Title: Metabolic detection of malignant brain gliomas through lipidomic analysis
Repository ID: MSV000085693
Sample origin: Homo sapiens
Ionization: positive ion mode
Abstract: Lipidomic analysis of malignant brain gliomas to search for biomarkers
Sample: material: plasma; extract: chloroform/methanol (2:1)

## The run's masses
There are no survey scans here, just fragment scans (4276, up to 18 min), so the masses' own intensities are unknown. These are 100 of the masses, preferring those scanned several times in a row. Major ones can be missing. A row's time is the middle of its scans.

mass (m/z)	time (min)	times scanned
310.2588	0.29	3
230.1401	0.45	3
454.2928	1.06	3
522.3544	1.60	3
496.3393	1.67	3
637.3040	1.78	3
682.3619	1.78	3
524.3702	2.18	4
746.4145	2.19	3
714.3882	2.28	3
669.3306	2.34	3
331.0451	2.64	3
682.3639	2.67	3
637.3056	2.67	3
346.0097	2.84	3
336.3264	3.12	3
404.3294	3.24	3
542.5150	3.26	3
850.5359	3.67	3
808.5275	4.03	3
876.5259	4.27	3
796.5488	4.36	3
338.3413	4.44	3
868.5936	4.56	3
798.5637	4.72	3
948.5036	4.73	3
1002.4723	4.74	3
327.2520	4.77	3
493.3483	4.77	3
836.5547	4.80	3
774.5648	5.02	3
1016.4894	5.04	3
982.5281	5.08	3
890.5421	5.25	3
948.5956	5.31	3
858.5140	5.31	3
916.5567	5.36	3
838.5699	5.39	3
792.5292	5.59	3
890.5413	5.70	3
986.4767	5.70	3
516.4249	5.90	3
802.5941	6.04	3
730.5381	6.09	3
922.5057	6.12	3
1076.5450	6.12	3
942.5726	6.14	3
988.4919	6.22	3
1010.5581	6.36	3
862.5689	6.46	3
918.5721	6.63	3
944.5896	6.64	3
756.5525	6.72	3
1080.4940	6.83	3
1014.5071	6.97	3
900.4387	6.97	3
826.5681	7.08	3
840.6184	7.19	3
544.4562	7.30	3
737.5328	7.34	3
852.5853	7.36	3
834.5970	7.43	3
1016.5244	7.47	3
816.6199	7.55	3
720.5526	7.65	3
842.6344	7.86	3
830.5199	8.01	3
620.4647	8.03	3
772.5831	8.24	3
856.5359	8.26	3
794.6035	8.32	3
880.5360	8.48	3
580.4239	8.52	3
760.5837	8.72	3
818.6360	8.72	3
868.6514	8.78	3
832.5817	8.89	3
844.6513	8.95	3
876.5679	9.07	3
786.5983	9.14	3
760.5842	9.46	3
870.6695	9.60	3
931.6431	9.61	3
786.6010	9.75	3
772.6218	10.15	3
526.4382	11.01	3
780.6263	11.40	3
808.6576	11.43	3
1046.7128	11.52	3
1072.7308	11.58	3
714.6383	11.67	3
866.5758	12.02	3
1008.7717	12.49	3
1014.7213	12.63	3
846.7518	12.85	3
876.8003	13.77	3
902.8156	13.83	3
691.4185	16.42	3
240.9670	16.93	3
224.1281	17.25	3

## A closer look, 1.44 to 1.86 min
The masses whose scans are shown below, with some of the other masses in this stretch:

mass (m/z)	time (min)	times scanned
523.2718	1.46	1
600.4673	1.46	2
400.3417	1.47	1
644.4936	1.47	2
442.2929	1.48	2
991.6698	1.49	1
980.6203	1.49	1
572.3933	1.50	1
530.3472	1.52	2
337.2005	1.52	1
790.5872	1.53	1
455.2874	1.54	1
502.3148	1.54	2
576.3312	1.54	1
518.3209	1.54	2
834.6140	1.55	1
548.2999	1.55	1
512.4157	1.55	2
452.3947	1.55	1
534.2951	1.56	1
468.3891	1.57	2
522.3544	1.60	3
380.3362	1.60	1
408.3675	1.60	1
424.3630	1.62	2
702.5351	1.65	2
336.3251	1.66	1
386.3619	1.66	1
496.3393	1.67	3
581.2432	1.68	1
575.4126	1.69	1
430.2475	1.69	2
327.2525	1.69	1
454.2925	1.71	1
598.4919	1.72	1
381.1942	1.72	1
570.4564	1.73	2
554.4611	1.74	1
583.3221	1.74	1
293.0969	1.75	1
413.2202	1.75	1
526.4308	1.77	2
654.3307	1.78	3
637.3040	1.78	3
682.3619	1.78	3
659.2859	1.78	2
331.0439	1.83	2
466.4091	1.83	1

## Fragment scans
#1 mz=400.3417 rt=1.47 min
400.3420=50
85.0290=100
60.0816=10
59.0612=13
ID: Ion formula C23H46NO4+; adduct and structure open. Confidence 1.00.
Annotated peaks: 60.0816: C3H10N+; 85.0290: C4H5O2+; 400.3420: C23H46NO4+ precursor

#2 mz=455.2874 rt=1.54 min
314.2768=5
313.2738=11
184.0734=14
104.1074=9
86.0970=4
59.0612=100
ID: Fragments with one fitting formula: 104.1074 C5H14NO+, 59.0612 C2H7N2+. Formula: undetermined. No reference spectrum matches.

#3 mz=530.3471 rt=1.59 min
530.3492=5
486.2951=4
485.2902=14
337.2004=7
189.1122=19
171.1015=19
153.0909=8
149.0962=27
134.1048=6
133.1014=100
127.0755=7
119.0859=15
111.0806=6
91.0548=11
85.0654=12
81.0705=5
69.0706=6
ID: Ion C31H48NO6+, likely [M+NH4]+ of C31H44O6; structure open. Confidence 0.89.
Annotated peaks: 69.0706: C5H9+; 81.0705: C6H9+; 85.0654: C5H9O+; 91.0548: C7H7+; 111.0806: C7H11O+; 119.0859: C9H11+; 127.0755: C7H11O2+; 133.1014: C10H13+; 149.0962: C10H13O+; 153.0909: C9H13O2+; 171.1015: C9H15O3+; 189.1122: C9H17O4+; 337.2004: C19H29O5+; 485.2902: C29H41O6+ (loss of C2H7N); 530.3492: C31H48NO6+ precursor

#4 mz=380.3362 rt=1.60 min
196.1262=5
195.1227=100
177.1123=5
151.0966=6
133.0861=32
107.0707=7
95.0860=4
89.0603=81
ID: [M+NH4]+ of C20H42O5; a weak lead is 3,6,9,12-Tetraoxatetracosan-1-ol, CCCCCCCCCCCCOCCOCCOCCOCCO or something close to it. Confidence 0.69. Likely class: Organooxygen compounds.
Annotated peaks: 95.0860: C7H11+; 107.0707: C4H11O3+; 151.0966: C6H15O4+; 195.1227: C8H19O5+

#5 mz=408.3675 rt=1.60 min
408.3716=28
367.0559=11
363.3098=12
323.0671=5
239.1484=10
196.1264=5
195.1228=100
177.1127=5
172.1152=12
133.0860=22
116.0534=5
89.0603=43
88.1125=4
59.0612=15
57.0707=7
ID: Ion C22H50NO5+, likely [M+NH4]+ of C22H46O5; structure open. Confidence 0.81.
Ranked candidates for C22H46O5 [M+NH4]+: 2-[2-[2-(2-tetradecoxyethoxy)ethoxy]ethoxy]ethanol, CCCCCCCCCCCCCCOCCOCCOCCOCCO: 21%; CCCCCCCCCCCCC(C)OCCOCCOCCOCCO (in silico): 3%; not listed: 76%
Annotated peaks: 57.0707: C4H9+; 195.1228: C8H19O5+; 363.3098: C20H43O5+ (loss of C2H7N); 408.3716: C22H50NO5+ precursor

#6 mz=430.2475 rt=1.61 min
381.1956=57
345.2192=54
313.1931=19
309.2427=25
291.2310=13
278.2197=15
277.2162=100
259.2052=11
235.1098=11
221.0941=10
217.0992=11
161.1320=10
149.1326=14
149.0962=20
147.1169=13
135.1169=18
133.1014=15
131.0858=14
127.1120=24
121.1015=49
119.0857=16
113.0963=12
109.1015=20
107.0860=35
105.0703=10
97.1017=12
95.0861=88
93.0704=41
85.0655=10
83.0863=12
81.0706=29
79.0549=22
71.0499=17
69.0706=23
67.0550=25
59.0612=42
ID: Fragments with one fitting formula: 149.1326 C11H17+, 147.1169 C11H15+, 135.1169 C10H15+, 133.1014 C10H13+, 131.0858 C10H11+, 121.1015 C9H13+, 119.0857 C9H11+, 109.1015 C8H13+, 107.0860 C8H11+, 105.0703 C8H9+, 97.1017 C7H13+, 95.0861 C7H11+, 93.0704 C7H9+, 85.0655 C5H9O+, 83.0863 C6H11+, 81.0706 C6H9+, 79.0549 C6H7+, 71.0499 C4H7O+, 69.0706 C5H9+, 67.0550 C5H7+, 59.0612 C2H7N2+. Tentative formulas, best first: C27H32N3O2+, score 0.13. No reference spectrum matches.

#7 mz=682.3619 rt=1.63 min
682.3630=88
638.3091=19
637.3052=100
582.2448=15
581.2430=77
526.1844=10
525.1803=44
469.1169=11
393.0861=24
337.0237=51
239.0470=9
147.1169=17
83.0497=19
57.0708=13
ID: Losses from the precursor: C2H7N to 637.3052. Fragments with one fitting formula: 147.1169 C11H15+, 83.0497 C5H7O+, 57.0708 C4H9+. Formula: undetermined. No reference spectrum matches.

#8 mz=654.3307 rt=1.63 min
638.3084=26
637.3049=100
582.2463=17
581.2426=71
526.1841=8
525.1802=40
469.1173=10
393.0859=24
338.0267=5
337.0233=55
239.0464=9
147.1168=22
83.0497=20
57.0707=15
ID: Tentatively CC(C)(C)c1ccc(OP2(=O)OCC3(CO2)COP(=O)(Oc2ccc(C(C)(C)C)cc2C(C)(C)C)OC3)c(C(C)(C)C)c1 (C33H50O8P2, [M+NH4]+). Confidence 0.64.
Ranked candidates for C33H50O8P2 [M+NH4]+: CC(C)(C)c1ccc(OP2(=O)OCC3(CO2)COP(=O)(Oc2ccc(C(C)(C)C)cc2C(C)(C)C)OC3)c(C(C)(C)C)c1: 64%; not listed: 36%
Annotated peaks: 57.0707: C4H9+; 83.0497: C5H7O+; 147.1168: C11H15+; 393.0859: C15H23O8P2+; 469.1173: C21H27O8P2+; 525.1802: C25H35O8P2+; 581.2426: C29H43O8P2+ (loss of C4H11N); 637.3049: C33H51O8P2+ (loss of NH3)

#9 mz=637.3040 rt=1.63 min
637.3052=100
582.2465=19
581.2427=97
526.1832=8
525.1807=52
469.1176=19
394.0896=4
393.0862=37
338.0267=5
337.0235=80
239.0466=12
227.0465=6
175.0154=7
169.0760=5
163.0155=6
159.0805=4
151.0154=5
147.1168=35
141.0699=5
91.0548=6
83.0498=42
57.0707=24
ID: Best ion formula, uncertain: C33H51O8P2+. Confidence 0.66.
Annotated peaks: 57.0707: C4H9+; 83.0498: C5H7O+; 91.0548: C7H7+; 141.0699: C11H9+; 147.1168: C11H15+; 151.0154: C4H8O4P+; 159.0805: C11H11O+; 163.0155: C5H8O4P+; 175.0154: C6H8O4P+; 227.0465: C10H12O4P+; 393.0862: C15H23O8P2+; 469.1176: C21H27O8P2+; 525.1807: C25H35O8P2+; 581.2427: C29H43O8P2+ (loss of C4H8); 637.3052: C33H51O8P2+ precursor

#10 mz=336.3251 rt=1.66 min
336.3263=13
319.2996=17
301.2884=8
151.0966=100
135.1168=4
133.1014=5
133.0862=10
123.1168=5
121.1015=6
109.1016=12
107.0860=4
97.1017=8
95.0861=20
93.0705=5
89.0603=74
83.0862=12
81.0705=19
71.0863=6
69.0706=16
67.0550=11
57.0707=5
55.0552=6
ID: Best ion formula, uncertain: C22H42NO+. This scan alone may not settle the call. Much of the strong signal is not assigned to this ion.

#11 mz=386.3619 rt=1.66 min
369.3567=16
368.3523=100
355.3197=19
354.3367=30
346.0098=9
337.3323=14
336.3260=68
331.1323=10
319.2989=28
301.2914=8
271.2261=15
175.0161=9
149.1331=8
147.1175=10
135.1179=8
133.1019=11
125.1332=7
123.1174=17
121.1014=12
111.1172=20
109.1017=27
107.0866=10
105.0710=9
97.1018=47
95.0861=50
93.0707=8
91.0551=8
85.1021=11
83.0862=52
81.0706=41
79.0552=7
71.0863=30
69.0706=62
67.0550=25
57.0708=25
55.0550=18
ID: Ion formula C23H48NO3+; adduct and structure open. Confidence 0.99.
Annotated peaks: 55.0550: C4H7+; 57.0708: C4H9+; 67.0550: C5H7+; 69.0706: C5H9+; 71.0863: C5H11+; 79.0552: C6H7+; 81.0706: C6H9+; 83.0862: C6H11+; 85.1021: C6H13+; 91.0551: C7H7+; 93.0707: C7H9+; 95.0861: C7H11+; 97.1018: C7H13+; 105.0710: C8H9+; 107.0866: C8H11+; 109.1017: C8H13+; 111.1172: C8H15+; 121.1014: C9H13+; 123.1174: C9H15+; 125.1332: C9H17+; 133.1019: C10H13+; 135.1179: C10H15+; 147.1175: C11H15+; 149.1331: C11H17+; 271.2261: C16H31O3+; 301.2914: C22H37+; 319.2989: C22H39O+; 336.3260: C22H42NO+; 354.3367: C22H44NO2+ (loss of CH4O); 355.3197: C22H43O3+ (loss of CH5N); 368.3523: C23H46NO2+ (loss of H2O)

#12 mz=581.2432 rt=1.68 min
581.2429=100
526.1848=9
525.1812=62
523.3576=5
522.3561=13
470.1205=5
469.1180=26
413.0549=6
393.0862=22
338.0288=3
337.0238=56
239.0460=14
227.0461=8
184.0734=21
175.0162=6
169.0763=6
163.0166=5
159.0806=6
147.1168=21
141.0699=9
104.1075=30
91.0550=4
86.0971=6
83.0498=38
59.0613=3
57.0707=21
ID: Losses from the precursor: C4H8 to 525.1812. Fragments with one fitting formula: 147.1168 C11H15+, 141.0699 C11H9+, 104.1075 C5H14NO+, 91.0550 C7H7+, 86.0971 C5H12N+, 83.0498 C5H7O+, 57.0707 C4H9+. Possible markers: 104.1075 (choline). Formula: undetermined. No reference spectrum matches.

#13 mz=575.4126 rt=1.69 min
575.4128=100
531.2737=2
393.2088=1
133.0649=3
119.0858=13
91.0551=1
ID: Ion C29H60NaO9+, likely [M+Na]+ of C29H60O9; structure open. Another ion of the same compound would help confirm this. Confidence 0.89.
Annotated peaks: 91.0551: C7H7+; 119.0858: C9H11+; 133.0649: C9H9O+; 393.2088: C16H34NaO9+; 575.4128: C29H60NaO9+ precursor

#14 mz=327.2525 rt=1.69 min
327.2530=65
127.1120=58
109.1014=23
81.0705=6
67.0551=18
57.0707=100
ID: Best ion formula, uncertain: C19H35O4+.
Annotated peaks: 57.0707: C4H9+; 67.0551: C5H7+; 81.0705: C6H9+; 109.1014: C8H13+; 127.1120: C8H15O+; 327.2530: C19H35O4+ precursor

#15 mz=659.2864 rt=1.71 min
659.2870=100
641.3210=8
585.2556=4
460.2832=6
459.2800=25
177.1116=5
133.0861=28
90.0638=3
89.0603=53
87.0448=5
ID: Tentatively CC(C)(C)c1ccc(OP2(=O)OCC3(CO2)COP(=O)(Oc2ccc(C(C)(C)C)cc2C(C)(C)C)OC3)c(C(C)(C)C)c1 (C33H50O8P2, [M+Na]+). Another ion of the same compound would help confirm this. Confidence 0.60.
Annotated peaks: 87.0448: C4H7O2+; 659.2870: C33H50NaO8P2+ precursor

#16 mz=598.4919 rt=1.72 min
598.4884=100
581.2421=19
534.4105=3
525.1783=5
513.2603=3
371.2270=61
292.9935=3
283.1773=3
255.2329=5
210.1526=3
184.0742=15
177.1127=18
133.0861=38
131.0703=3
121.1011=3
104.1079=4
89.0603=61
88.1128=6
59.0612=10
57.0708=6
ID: Best ion formula, uncertain: C31H68NO9+. Confidence 0.58.
Ranked candidates for C31H64O9 [M+NH4]+: CCCCCCCCCCCCCCCOCCOCCOCCOCCOCCOCCOCCOCCO: 41%; not listed: 59%
Annotated peaks: 57.0708: C4H9+; 121.1011: C9H13+; 131.0703: C6H11O3+; 255.2329: C16H31O2+; 283.1773: C12H27O7+; 371.2270: C16H35O9+; 598.4884: C31H68NO9+ precursor

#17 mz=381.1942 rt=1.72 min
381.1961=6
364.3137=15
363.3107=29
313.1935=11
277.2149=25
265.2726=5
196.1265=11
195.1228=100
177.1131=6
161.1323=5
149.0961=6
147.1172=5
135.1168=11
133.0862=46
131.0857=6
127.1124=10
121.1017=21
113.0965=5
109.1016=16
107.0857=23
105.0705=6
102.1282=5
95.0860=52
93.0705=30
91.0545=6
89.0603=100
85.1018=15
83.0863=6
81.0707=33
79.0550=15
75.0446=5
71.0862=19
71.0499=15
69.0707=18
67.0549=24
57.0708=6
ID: Fragments with one fitting formula: 135.1168 C10H15+, 131.0857 C10H11+, 121.1017 C9H13+, 109.1016 C8H13+, 107.0857 C8H11+, 105.0705 C8H9+, 95.0860 C7H11+, 93.0705 C7H9+, 91.0545 C7H7+, 89.0603 C4H9O2+, 85.1018 C6H13+, 83.0863 C6H11+, 81.0707 C6H9+, 79.0550 C6H7+, 71.0862 C5H11+, 71.0499 C4H7O+, 69.0707 C5H9+, 67.0549 C5H7+, 57.0708 C4H9+. Possible markers: 89.0603 (polyethylene glycol unit). Tentative formulas, best first: C17H33O7S+, score 0.08. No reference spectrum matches.

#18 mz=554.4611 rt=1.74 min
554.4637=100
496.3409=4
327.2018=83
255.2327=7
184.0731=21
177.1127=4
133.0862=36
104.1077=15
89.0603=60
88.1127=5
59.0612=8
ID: Ion C29H64NO8+, likely [M+NH4]+ of C29H60O8; structure open. This scan alone may not settle the call. Confidence 0.80.
Ranked candidates for C29H60O8 [M+NH4]+: CCCCCCCCCCCCCCCOCCOCCOCCOCCOCCOCCOCCO: 17%; CCCCCCCCCCCCCC(C)OCCOCCOCCOCCOCCOCCOCCO (in silico): 5%; not listed: 78%
Annotated peaks: 255.2327: C16H31O2+; 327.2018: C14H31O8+; 554.4637: C29H64NO8+ precursor

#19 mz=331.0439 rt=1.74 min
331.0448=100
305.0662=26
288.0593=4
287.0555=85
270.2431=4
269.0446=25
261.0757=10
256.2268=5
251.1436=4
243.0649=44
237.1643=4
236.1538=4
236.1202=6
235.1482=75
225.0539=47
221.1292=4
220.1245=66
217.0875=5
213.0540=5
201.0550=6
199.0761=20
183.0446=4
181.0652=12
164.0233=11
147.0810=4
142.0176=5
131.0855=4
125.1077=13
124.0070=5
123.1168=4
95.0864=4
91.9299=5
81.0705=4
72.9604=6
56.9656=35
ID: Losses from the precursor: CO2 to 287.0555. Fragments with one fitting formula: 125.1077 C7H13N2+. Formula: undetermined. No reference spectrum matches.

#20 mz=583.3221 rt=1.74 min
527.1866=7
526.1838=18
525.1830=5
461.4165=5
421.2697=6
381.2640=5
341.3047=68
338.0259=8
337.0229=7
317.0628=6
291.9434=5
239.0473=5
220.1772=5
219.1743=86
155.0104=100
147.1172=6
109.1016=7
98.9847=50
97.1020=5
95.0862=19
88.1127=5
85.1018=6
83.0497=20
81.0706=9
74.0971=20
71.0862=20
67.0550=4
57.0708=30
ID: Probably LPI 18:0, C27H53O12P, as [M+H-H2O]+. Confidence 0.77.
Annotated peaks: 57.0708: C4H9+; 67.0550: C5H7+; 71.0862: C5H11+; 81.0706: C6H9+; 83.0497: C5H7O+; 85.1018: C6H13+; 95.0862: C7H11+; 97.1020: C7H13+; 98.9847: H4O4P+; 109.1016: C8H13+; 147.1172: C11H15+; 155.0104: C3H8O5P+; 219.1743: C15H23O+; 239.0473: C11H12O4P+; 317.0628: C9H18O10P+; 341.3047: C21H41O3+; 381.2640: C22H37O5+

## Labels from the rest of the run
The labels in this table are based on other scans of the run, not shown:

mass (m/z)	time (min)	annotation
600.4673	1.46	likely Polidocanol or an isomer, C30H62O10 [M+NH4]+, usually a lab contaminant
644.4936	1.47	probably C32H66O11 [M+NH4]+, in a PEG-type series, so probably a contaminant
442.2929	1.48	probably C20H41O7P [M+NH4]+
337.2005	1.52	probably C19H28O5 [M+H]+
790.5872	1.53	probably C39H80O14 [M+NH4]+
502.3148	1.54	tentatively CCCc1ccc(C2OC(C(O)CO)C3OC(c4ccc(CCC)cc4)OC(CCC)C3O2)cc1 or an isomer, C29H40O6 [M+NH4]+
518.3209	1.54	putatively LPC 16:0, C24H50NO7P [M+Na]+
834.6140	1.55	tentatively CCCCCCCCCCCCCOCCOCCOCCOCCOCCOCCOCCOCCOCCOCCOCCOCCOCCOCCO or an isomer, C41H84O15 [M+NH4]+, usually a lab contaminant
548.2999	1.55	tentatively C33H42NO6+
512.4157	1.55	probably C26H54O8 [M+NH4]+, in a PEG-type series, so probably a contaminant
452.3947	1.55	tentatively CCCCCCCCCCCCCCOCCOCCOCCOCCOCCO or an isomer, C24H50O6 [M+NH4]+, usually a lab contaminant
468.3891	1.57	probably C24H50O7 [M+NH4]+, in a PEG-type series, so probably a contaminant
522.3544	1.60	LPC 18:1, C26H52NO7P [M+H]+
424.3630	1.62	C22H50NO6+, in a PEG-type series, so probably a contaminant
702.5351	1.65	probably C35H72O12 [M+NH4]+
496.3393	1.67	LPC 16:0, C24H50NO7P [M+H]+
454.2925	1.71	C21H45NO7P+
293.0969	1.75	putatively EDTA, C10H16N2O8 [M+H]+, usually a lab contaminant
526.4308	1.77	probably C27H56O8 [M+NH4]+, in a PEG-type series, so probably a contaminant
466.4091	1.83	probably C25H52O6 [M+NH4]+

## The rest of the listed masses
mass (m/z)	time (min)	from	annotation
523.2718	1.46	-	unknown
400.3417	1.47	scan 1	C23H46NO4+
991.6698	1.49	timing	probably [2M+H]+ of the molecule that gives 518.3209 (putatively LPC 16:0)
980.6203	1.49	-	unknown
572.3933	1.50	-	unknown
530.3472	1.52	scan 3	probably C31H44O6 [M+NH4]+
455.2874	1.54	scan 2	unknown
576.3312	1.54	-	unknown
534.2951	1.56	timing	probably [M+K]+ of the molecule that gives 518.3209 (putatively LPC 16:0)
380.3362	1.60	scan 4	tentatively 3,6,9,12-Tetraoxatetracosan-1-ol or an isomer, C20H42O5 [M+NH4]+, usually a lab contaminant
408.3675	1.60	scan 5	probably C22H46O5 [M+NH4]+, in a PEG-type series, so probably a contaminant
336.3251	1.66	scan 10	tentatively C22H42NO+ (the spectrum may be mixed)
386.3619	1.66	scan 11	C23H48NO3+
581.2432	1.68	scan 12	unknown
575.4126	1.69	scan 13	probably C29H60O9 [M+Na]+
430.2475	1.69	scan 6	unknown
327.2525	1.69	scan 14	tentatively C19H35O4+
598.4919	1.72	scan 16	tentatively C31H68NO9+
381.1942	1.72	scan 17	unknown
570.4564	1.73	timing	probably [M+NH4]+ of the molecule that gives 575.4126 (C29H60O9)
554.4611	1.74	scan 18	probably C29H60O8 [M+NH4]+
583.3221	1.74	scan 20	likely LPI 18:0, C27H53O12P [M+H-H2O]+
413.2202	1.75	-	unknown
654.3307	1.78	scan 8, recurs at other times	tentatively CC(C)(C)c1ccc(OP2(=O)OCC3(CO2)COP(=O)(Oc2ccc(C(C)(C)C)cc2C(C)(C)C)OC3)c(C(C)(C)C)c1, C33H50O8P2 [M+NH4]+, usually a lab contaminant (perhaps background, or a peak's tail)
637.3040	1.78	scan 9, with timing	probably [M+H]+ of the molecule that gives 659.2859 (C33H50O8P2), usually a lab contaminant
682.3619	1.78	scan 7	unknown
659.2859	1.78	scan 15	tentatively CC(C)(C)c1ccc(OP2(=O)OCC3(CO2)COP(=O)(Oc2ccc(C(C)(C)C)cc2C(C)(C)C)OC3)c(C(C)(C)C)c1, C33H50O8P2 [M+Na]+, usually a lab contaminant
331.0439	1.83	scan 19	unknown

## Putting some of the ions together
- At 1.54 min, 3 masses probably come from one molecule, putatively LPC 16:0 (C24H50NO7P): 518.3209 [M+Na]+, 534.2951 [M+K]+ and 991.6698 [2M+H]+.
- At 1.69 min, 2 masses probably come from one molecule, C29H60O9: 575.4126 [M+Na]+ and 570.4564 [M+NH4]+.
- At 1.78 min, 2 masses probably come from one molecule, tentatively CC(C)(C)c1ccc(OP2(=O)OCC3(CO2)COP(=O)(Oc2ccc(C(C)(C)C)cc2C(C)(C)C)OC3)c(C(C)(C)C)c1 (C33H50O8P2), usually a lab contaminant: 659.2859 [M+Na]+ and 637.3040 [M+H]+.